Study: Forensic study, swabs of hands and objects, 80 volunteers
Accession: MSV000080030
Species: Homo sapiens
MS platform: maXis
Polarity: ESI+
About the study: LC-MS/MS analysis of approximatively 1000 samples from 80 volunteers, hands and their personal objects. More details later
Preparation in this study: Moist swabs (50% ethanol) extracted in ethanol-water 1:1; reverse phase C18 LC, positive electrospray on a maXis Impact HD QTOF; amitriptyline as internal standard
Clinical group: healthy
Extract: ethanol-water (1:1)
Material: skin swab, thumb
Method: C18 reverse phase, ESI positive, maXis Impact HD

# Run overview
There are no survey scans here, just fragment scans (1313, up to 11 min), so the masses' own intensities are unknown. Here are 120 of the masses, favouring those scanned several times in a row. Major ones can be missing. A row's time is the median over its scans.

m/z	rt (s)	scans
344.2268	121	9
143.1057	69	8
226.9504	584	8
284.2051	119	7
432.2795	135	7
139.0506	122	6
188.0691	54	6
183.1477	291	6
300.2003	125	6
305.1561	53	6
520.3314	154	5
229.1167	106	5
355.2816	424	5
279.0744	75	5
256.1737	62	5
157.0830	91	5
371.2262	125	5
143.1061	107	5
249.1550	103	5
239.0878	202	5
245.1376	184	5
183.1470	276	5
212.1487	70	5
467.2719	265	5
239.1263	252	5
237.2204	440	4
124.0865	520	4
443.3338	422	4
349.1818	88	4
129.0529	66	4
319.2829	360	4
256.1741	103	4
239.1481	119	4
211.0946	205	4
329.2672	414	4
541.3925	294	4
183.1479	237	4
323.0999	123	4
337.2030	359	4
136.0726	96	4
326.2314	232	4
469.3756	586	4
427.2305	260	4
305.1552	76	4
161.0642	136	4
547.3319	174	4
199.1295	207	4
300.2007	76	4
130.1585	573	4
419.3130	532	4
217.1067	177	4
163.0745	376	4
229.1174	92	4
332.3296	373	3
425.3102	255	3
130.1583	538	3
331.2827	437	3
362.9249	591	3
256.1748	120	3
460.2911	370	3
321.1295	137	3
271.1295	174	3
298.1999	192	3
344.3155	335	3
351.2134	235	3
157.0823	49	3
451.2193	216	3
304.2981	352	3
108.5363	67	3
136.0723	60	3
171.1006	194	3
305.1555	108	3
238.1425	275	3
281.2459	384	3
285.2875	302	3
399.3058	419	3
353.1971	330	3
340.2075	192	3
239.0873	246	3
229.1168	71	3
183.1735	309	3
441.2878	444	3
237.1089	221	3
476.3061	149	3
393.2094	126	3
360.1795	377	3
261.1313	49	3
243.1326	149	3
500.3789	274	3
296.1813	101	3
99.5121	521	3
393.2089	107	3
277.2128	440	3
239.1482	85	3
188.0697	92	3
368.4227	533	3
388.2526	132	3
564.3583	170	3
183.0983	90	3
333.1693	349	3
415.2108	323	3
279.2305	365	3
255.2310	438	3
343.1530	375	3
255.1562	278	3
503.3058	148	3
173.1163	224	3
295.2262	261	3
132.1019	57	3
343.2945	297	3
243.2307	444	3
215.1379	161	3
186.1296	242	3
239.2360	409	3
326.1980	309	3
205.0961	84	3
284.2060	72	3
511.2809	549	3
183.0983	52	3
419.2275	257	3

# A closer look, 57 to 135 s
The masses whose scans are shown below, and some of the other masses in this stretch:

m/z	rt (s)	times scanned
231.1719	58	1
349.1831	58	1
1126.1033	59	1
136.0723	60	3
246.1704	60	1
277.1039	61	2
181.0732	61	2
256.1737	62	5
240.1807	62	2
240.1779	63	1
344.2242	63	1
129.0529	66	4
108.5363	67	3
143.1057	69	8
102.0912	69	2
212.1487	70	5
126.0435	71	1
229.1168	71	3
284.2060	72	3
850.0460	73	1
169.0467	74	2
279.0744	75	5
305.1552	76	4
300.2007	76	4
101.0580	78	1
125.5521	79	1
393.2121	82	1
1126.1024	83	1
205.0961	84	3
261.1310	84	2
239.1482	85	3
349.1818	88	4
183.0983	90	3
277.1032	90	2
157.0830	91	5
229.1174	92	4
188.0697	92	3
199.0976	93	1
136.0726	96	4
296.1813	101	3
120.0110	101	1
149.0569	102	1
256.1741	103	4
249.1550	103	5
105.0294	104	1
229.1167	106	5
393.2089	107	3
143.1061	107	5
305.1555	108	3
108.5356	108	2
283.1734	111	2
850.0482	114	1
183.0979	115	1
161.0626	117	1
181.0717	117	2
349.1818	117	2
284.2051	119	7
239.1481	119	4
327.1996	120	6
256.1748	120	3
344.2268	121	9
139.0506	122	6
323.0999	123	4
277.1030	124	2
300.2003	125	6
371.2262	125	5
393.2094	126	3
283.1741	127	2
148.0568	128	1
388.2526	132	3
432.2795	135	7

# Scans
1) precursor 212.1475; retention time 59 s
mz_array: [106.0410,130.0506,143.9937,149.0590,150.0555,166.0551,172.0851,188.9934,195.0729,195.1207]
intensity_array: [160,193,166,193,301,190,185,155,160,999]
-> Tentative composition C8H22NO5+. A better scan would help confirm this. Some main peaks are unassigned, so the spectrum may be mixed.

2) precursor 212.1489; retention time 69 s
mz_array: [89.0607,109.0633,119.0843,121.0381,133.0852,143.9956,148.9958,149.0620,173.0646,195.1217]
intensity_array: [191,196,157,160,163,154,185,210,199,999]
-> Tentative composition C8H22NO5+. Some main peaks are unassigned, so the spectrum may be mixed.

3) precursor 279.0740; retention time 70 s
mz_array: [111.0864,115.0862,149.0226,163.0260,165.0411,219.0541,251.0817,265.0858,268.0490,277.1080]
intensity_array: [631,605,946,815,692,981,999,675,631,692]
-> Losses from the precursor: C2H4O2 to 219.0541. Small ions: 115.0862 C5H11N2O+.

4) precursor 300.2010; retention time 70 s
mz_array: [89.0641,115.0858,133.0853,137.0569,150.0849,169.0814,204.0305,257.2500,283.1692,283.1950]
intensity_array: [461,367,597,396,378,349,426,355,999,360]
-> Small ions: 115.0858 C5H11N2O+.

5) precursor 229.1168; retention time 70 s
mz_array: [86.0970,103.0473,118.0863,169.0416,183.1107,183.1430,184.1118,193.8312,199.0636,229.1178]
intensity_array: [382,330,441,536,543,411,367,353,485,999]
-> Tentative composition C10H17N2O4+. A better scan would help confirm this.

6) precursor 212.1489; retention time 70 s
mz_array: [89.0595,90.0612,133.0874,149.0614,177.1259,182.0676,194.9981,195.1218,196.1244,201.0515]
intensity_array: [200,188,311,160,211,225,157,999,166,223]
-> Tentative composition C8H22NO5+. A better scan would help confirm this. Some main peaks are unassigned, so the spectrum may be mixed.

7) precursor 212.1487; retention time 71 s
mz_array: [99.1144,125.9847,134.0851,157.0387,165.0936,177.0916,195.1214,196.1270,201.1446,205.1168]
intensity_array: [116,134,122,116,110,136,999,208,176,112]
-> Tentative composition C8H22NO5+. A better scan would help confirm this. Some main peaks are unassigned, so the spectrum may be mixed.

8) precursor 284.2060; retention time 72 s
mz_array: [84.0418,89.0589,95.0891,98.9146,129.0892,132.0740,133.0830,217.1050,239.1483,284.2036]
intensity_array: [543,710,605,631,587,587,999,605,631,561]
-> Losses from the precursor: C2H7N to 239.1483.

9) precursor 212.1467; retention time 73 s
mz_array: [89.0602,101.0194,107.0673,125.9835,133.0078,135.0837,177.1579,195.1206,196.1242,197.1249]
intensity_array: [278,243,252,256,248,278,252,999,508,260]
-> Losses from the precursor: NH3 to 195.1206.

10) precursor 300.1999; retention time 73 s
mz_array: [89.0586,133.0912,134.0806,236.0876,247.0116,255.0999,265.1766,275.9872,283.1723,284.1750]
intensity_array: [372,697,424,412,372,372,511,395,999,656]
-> Losses from the precursor: NH3 to 283.1723. Small ions: 89.0586 C4H9O2+. Possible markers: 89.0586 (polyethylene glycol unit).

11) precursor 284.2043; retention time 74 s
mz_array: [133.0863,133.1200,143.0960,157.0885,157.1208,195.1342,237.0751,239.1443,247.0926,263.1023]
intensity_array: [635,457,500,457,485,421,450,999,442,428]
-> Unassigned.

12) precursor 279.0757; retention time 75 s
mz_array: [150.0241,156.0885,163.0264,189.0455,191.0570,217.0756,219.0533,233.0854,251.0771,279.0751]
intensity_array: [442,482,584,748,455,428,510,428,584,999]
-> Tentative composition C16H11N2O3+.

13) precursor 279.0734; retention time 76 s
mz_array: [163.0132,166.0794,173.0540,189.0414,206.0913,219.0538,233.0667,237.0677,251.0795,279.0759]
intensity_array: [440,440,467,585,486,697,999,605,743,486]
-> Losses from the precursor: CO to 251.0795, CH2O2 to 233.0667, C2H4O2 to 219.0538. Small ions: 173.0540 C6H9N2O4+.

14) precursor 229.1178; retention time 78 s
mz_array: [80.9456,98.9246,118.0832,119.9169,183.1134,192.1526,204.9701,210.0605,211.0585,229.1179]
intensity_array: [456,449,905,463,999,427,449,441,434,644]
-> Tentative composition C10H17N2O4+. A better scan would help confirm this. Some main peaks are unassigned, so the spectrum may be mixed.

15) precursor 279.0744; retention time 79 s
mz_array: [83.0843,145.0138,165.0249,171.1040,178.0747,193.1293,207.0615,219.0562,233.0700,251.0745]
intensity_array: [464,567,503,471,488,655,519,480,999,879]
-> Losses from the precursor: CH2O2 to 233.0700. Small ions: 145.0138 C5H5O5+, 83.0843 C6H11+.

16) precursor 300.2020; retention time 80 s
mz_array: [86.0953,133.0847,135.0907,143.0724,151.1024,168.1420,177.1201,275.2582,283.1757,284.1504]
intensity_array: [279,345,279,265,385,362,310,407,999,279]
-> Losses from the precursor: NH3 to 283.1757. Small ions: 135.0907 C8H11N2+, 86.0953 C5H12N+. Possible markers: 86.0953 (leucine or isoleucine immonium).

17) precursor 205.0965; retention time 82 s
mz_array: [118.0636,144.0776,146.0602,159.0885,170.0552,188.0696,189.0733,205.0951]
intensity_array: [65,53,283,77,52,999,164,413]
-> [M+H]+ of C11H12N2O2; best candidate, uncertain: Tryptophan, NC(Cc1c[nH]c2ccccc12)C(=O)O.
Annotated peaks:
118.0636 = C8H8N+ (C3H5NO2 lost)
146.0602 = C9H8NO+ (C2H5NO lost)
188.0696 = C11H10NO2+ (NH3 lost)
205.0951 = precursor
Chance of each structure for C11H12N2O2 [M+H]+:
Tryptophan, NC(Cc1c[nH]c2ccccc12)C(=O)O, p=0.57
none of these, p=0.43

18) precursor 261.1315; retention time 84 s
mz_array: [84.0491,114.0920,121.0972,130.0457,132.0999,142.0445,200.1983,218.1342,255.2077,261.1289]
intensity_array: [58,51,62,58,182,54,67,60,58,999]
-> Small ions: 114.0920 C6H12NO+.

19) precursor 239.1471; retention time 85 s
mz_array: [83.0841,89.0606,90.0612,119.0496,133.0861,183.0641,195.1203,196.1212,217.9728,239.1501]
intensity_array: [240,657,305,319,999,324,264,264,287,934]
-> [M+H]+ of C10H22O6; a weak lead is pentaethylene glycol, OCCOCCOCCOCCOCCO or something close to it. Some main peaks are unassigned, so the spectrum may be mixed.

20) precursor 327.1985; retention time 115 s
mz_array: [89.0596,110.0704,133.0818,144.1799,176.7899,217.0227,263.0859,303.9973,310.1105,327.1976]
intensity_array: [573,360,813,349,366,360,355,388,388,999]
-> Small ions: 110.0704 C5H8N3+, 89.0596 C4H9O2+. Possible markers: 110.0704 (histidine immonium), 89.0596 (polyethylene glycol unit).

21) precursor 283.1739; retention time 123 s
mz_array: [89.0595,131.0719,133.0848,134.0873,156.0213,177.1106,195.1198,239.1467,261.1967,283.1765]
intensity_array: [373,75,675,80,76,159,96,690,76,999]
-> The ion is C12H27O7+. May be an in-source fragment.
Annotated peaks:
89.0595 = C4H9O2+ (C8H18O5 lost)
133.0848 = C6H13O3+ (C6H14O4 lost)
177.1106 = C8H17O4+ (C4H10O3 lost)
239.1467 = C10H23O6+ (C2H4O lost)
283.1765 = precursor

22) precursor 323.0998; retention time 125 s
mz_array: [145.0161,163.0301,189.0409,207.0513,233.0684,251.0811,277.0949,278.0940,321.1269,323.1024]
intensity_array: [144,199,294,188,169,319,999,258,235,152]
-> Ranked ion formulas (unconfirmed): C18H15N2O4+, score 0.20. Losses from the precursor: CH2O2 to 277.0949.

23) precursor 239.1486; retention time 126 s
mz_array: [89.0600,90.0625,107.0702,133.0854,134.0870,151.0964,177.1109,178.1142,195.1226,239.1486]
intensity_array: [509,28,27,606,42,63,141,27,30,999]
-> The ion is C10H23O6+. Class: Organooxygen compounds. May be an in-source fragment.
Annotated peaks:
89.0600 = C4H9O2+ (C6H14O4 lost)
107.0702 = C4H11O3+ (C6H12O3 lost)
133.0854 = C6H13O3+ (C4H10O3 lost)
151.0964 = C6H15O4+ (C4H8O2 lost)
177.1109 = C8H17O4+ (C2H6O2 lost)
195.1226 = C8H19O5+ (C2H4O lost)
239.1486 = precursor

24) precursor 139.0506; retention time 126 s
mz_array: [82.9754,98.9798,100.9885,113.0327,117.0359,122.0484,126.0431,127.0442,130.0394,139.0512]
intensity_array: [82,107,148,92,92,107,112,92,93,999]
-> Tentative composition C6H7N2O2+. A better scan would help confirm this.

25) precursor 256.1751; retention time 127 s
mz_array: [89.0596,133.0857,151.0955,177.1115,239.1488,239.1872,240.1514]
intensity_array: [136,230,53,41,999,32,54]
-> [M+NH4]+ of C10H22O6, probably pentaethylene glycol, OCCOCCOCCOCCOCCO. Class: Organooxygen compounds.
Annotated peaks:
89.0596 = C4H9O2+
133.0857 = C6H13O3+
151.0955 = C6H15O4+ (C4H11NO2 lost)
177.1115 = C8H17O4+
239.1488 = C10H23O6+ (NH3 lost)
Chance of each structure for C10H22O6 [M+NH4]+:
pentaethylene glycol, OCCOCCOCCOCCOCCO, p=0.88
none of these, p=0.12

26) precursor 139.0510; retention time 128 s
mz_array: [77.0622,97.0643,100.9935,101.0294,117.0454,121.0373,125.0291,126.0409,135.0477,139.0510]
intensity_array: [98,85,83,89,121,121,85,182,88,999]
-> No annotation.

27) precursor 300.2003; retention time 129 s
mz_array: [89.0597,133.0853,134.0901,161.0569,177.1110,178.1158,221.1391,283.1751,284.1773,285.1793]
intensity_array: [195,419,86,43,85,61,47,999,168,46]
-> Losses from the precursor: NH3 to 283.1751. Small ions: 89.0597 C4H9O2+. Possible markers: 89.0597 (polyethylene glycol unit).

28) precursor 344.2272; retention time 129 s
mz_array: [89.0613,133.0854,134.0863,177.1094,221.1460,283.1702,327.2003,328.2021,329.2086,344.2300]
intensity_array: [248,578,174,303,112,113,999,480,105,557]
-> Losses from the precursor: NH3 to 327.2003.

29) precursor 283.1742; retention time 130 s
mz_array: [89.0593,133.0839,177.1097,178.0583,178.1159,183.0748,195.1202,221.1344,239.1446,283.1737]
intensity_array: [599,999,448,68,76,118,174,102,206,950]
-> The ion is C12H27O7+. A better scan would help confirm this. Some main peaks are unassigned, so the spectrum may be mixed.

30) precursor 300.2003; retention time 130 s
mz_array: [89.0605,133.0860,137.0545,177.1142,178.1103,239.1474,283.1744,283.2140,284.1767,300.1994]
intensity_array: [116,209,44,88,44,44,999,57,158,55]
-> Losses from the precursor: NH3 to 283.1744. Small ions: 89.0605 C4H9O2+.

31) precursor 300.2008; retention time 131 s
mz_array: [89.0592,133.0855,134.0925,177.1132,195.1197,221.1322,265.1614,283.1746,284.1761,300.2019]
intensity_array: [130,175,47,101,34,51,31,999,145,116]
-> C12H26O7, seen as [M+NH4]+; assigned to Hexaethylene glycol, OCCOCCOCCOCCOCCOCCO.
Annotated peaks:
89.0592 = C4H9O2+
133.0855 = C6H13O3+
283.1746 = C12H27O7+ (NH3 lost)
300.2019 = precursor
Chance of each structure for C12H26O7 [M+NH4]+:
Hexaethylene glycol, OCCOCCOCCOCCOCCOCCO, p=0.93
none of these, p=0.07

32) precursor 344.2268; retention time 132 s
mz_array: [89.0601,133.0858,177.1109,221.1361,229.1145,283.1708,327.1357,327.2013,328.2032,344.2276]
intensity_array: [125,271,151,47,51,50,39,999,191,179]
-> Tentative composition C14H34NO8+. The call may need more than this one scan.
Annotated peaks:
89.0601 = C4H9O2+
133.0858 = C6H13O3+
177.1109 = C8H17O4+
327.2013 = C14H31O8+ (NH3 lost)
344.2276 = precursor
Chance of each structure for C14H30O8 [M+NH4]+:
heptaethylene glycol, OCCOCCOCCOCCOCCOCCOCCO, p=0.51
none of these, p=0.49

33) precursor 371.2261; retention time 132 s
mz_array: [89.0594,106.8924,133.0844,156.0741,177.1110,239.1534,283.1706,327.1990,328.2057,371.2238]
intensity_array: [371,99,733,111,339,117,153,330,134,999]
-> The ion is C16H35O9+.
Annotated peaks:
89.0594 = C4H9O2+
133.0844 = C6H13O3+
177.1110 = C8H17O4+ (C8H18O5 lost)
327.1990 = C14H31O8+ (C2H4O lost)
371.2238 = precursor

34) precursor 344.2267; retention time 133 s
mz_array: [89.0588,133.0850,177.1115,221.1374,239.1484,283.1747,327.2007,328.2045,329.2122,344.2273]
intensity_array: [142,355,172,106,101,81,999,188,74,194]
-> C14H30O8, seen as [M+NH4]+; assigned to heptaethylene glycol, OCCOCCOCCOCCOCCOCCOCCO. Class: Organooxygen compounds.
Annotated peaks:
89.0588 = C4H9O2+
133.0850 = C6H13O3+
177.1115 = C8H17O4+
239.1484 = C10H23O6+ (C4H11NO2 lost)
283.1747 = C12H27O7+ (C2H7NO lost)
327.2007 = C14H31O8+ (NH3 lost)
Chance of each structure for C14H30O8 [M+NH4]+:
heptaethylene glycol, OCCOCCOCCOCCOCCOCCOCCO, p=0.93
none of these, p=0.07

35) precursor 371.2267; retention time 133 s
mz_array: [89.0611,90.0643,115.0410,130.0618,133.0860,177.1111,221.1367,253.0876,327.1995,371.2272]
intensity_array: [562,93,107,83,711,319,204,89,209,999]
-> The ion is C16H35O9+.

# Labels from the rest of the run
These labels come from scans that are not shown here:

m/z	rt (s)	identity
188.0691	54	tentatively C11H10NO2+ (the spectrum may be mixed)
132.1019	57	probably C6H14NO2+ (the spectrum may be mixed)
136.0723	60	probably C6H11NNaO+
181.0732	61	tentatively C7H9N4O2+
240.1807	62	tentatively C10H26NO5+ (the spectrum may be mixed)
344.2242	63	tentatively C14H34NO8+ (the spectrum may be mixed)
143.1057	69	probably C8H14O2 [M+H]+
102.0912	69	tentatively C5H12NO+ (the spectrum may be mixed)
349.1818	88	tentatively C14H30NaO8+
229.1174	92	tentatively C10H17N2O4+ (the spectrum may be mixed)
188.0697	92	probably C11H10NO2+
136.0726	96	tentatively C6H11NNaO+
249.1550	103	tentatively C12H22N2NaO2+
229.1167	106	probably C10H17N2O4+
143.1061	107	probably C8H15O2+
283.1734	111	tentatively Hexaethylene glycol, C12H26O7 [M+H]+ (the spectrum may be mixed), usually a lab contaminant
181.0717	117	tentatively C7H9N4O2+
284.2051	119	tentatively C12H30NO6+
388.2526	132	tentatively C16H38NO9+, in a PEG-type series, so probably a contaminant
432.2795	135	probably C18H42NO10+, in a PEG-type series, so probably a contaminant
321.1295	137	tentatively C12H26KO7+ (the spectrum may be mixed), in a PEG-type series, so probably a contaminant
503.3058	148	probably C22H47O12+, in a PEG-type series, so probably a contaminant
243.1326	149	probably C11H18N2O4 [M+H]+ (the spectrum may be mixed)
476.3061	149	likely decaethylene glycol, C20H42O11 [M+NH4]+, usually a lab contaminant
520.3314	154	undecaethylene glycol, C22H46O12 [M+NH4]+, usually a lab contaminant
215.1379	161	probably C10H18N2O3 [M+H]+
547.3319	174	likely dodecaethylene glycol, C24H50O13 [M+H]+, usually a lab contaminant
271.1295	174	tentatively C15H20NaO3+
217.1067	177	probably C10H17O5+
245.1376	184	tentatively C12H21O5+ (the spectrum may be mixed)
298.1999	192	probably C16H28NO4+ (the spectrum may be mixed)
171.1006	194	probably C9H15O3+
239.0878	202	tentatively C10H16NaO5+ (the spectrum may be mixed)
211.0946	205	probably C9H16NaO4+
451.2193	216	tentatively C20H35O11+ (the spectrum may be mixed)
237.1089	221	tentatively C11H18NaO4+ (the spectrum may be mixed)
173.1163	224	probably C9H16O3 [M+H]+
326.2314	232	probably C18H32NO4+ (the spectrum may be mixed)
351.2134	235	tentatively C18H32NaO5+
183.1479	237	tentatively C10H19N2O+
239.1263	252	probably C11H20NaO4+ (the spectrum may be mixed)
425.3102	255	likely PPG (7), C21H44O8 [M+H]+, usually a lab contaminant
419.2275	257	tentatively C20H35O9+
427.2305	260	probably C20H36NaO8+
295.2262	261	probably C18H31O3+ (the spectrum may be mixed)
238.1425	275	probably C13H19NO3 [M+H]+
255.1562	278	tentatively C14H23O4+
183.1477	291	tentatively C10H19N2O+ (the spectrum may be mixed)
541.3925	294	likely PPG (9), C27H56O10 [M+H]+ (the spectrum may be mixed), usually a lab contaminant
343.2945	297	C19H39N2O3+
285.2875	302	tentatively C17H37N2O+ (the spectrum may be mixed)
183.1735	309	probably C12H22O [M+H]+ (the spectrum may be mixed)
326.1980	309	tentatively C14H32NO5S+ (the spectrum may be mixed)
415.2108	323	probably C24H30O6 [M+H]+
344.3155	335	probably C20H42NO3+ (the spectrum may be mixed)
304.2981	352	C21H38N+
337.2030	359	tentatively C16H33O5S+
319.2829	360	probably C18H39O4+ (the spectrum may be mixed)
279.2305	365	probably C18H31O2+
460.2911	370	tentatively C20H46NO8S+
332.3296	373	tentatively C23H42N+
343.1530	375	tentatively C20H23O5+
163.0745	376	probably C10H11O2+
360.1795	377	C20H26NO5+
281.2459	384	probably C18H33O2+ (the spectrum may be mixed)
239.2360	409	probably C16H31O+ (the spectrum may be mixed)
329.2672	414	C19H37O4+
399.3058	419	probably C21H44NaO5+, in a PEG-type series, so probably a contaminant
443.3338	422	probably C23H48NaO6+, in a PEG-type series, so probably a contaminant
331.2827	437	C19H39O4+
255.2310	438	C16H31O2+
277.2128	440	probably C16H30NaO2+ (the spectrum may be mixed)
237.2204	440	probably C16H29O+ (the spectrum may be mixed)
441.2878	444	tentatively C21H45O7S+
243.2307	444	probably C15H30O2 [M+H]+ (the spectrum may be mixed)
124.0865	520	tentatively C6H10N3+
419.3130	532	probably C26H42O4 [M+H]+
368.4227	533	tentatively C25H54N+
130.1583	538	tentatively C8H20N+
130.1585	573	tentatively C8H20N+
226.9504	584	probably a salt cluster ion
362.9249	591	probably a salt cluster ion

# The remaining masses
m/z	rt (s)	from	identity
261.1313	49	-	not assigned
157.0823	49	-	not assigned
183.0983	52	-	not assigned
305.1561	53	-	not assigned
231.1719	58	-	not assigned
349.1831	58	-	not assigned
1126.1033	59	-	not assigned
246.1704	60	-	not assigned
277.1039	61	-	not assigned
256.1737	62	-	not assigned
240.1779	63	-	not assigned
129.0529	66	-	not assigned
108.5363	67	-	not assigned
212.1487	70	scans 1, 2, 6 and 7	tentatively C8H22NO5+ (the spectrum may be mixed)
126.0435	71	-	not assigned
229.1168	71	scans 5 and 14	tentatively C10H17N2O4+
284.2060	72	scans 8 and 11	not assigned
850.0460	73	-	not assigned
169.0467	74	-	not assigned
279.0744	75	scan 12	tentatively C16H11N2O3+
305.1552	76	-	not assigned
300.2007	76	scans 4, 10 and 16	not assigned
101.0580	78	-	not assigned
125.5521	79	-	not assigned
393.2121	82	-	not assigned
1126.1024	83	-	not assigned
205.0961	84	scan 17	tentatively Tryptophan, C11H12N2O2 [M+H]+
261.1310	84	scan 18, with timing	probably [M+Na]+ of the molecule that gives 239.1482 (tentatively pentaethylene glycol or an isomer), usually a lab contaminant
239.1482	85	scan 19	tentatively pentaethylene glycol or an isomer, C10H22O6 [M+H]+ (the spectrum may be mixed), usually a lab contaminant
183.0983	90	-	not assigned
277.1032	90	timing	probably [M+K]+ of the molecule that gives 239.1482 (tentatively pentaethylene glycol or an isomer), usually a lab contaminant
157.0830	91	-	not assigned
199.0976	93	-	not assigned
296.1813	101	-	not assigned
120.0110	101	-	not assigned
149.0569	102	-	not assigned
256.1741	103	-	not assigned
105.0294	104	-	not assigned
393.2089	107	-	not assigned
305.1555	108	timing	probably [M+Na]+ of the molecule that gives 283.1734 (tentatively Hexaethylene glycol), usually a lab contaminant
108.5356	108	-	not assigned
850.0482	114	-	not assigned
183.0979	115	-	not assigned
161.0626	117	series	likely an ethoxylated polymer, in a series with steps of C2H4O
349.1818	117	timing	probably [M+Na]+ of the molecule that gives 344.2268 (heptaethylene glycol), usually a lab contaminant
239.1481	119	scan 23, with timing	probably [M+H]+ of the molecule that gives 256.1748 (likely pentaethylene glycol), usually a lab contaminant
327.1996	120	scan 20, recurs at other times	not assigned (perhaps background, or a peak's tail)
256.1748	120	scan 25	likely pentaethylene glycol, C10H22O6 [M+NH4]+, usually a lab contaminant
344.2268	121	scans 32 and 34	heptaethylene glycol, C14H30O8 [M+NH4]+, usually a lab contaminant
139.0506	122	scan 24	tentatively C6H7N2O2+
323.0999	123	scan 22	not assigned
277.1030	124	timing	probably [M+K]+ of the molecule that gives 256.1748 (likely pentaethylene glycol), usually a lab contaminant
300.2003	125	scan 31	Hexaethylene glycol, C12H26O7 [M+NH4]+, usually a lab contaminant
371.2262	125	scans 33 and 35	C16H35O9+, in a PEG-type series, so probably a contaminant
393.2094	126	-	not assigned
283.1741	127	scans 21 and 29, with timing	probably [M+H]+ of the molecule that gives 300.2003 (Hexaethylene glycol), usually a lab contaminant
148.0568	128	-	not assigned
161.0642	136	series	likely an ethoxylated polymer, in a series with steps of C2H4O
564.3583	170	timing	probably [M+NH4]+ of the molecule that gives 547.3319 (likely dodecaethylene glycol), usually a lab contaminant
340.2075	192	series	likely an ethoxylated polymer, in a series with steps of C2H4O
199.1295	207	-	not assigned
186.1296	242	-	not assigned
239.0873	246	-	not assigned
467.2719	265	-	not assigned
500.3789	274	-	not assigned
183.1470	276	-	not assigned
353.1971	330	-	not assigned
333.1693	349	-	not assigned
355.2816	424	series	likely an ethoxylated polymer, in a series with steps of C2H4O
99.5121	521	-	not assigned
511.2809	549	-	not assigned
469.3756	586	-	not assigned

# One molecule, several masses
- At 85 s, 3 masses probably come from one molecule, tentatively pentaethylene glycol or an isomer (C10H22O6), usually a lab contaminant: 239.1482 [M+H]+, 261.1310 [M+Na]+ and 277.1032 [M+K]+.
- At 111 s, 2 masses probably come from one molecule, tentatively Hexaethylene glycol (C12H26O7), usually a lab contaminant: 283.1734 [M+H]+ and 305.1555 [M+Na]+.
- At 120 s, 3 masses probably come from one molecule, likely pentaethylene glycol (C10H22O6), usually a lab contaminant: 256.1748 [M+NH4]+, 239.1481 [M+H]+ and 277.1030 [M+K]+.
- At 121 s, 2 masses probably come from one molecule, heptaethylene glycol (C14H30O8), usually a lab contaminant: 344.2268 [M+NH4]+ and 349.1818 [M+Na]+.
- At 125 s, 2 masses probably come from one molecule, Hexaethylene glycol (C12H26O7), usually a lab contaminant: 300.2003 [M+NH4]+ and 283.1741 [M+H]+.
- At 174 s, 2 masses probably come from one molecule, likely dodecaethylene glycol (C24H50O13), usually a lab contaminant: 547.3319 [M+H]+ and 564.3583 [M+NH4]+.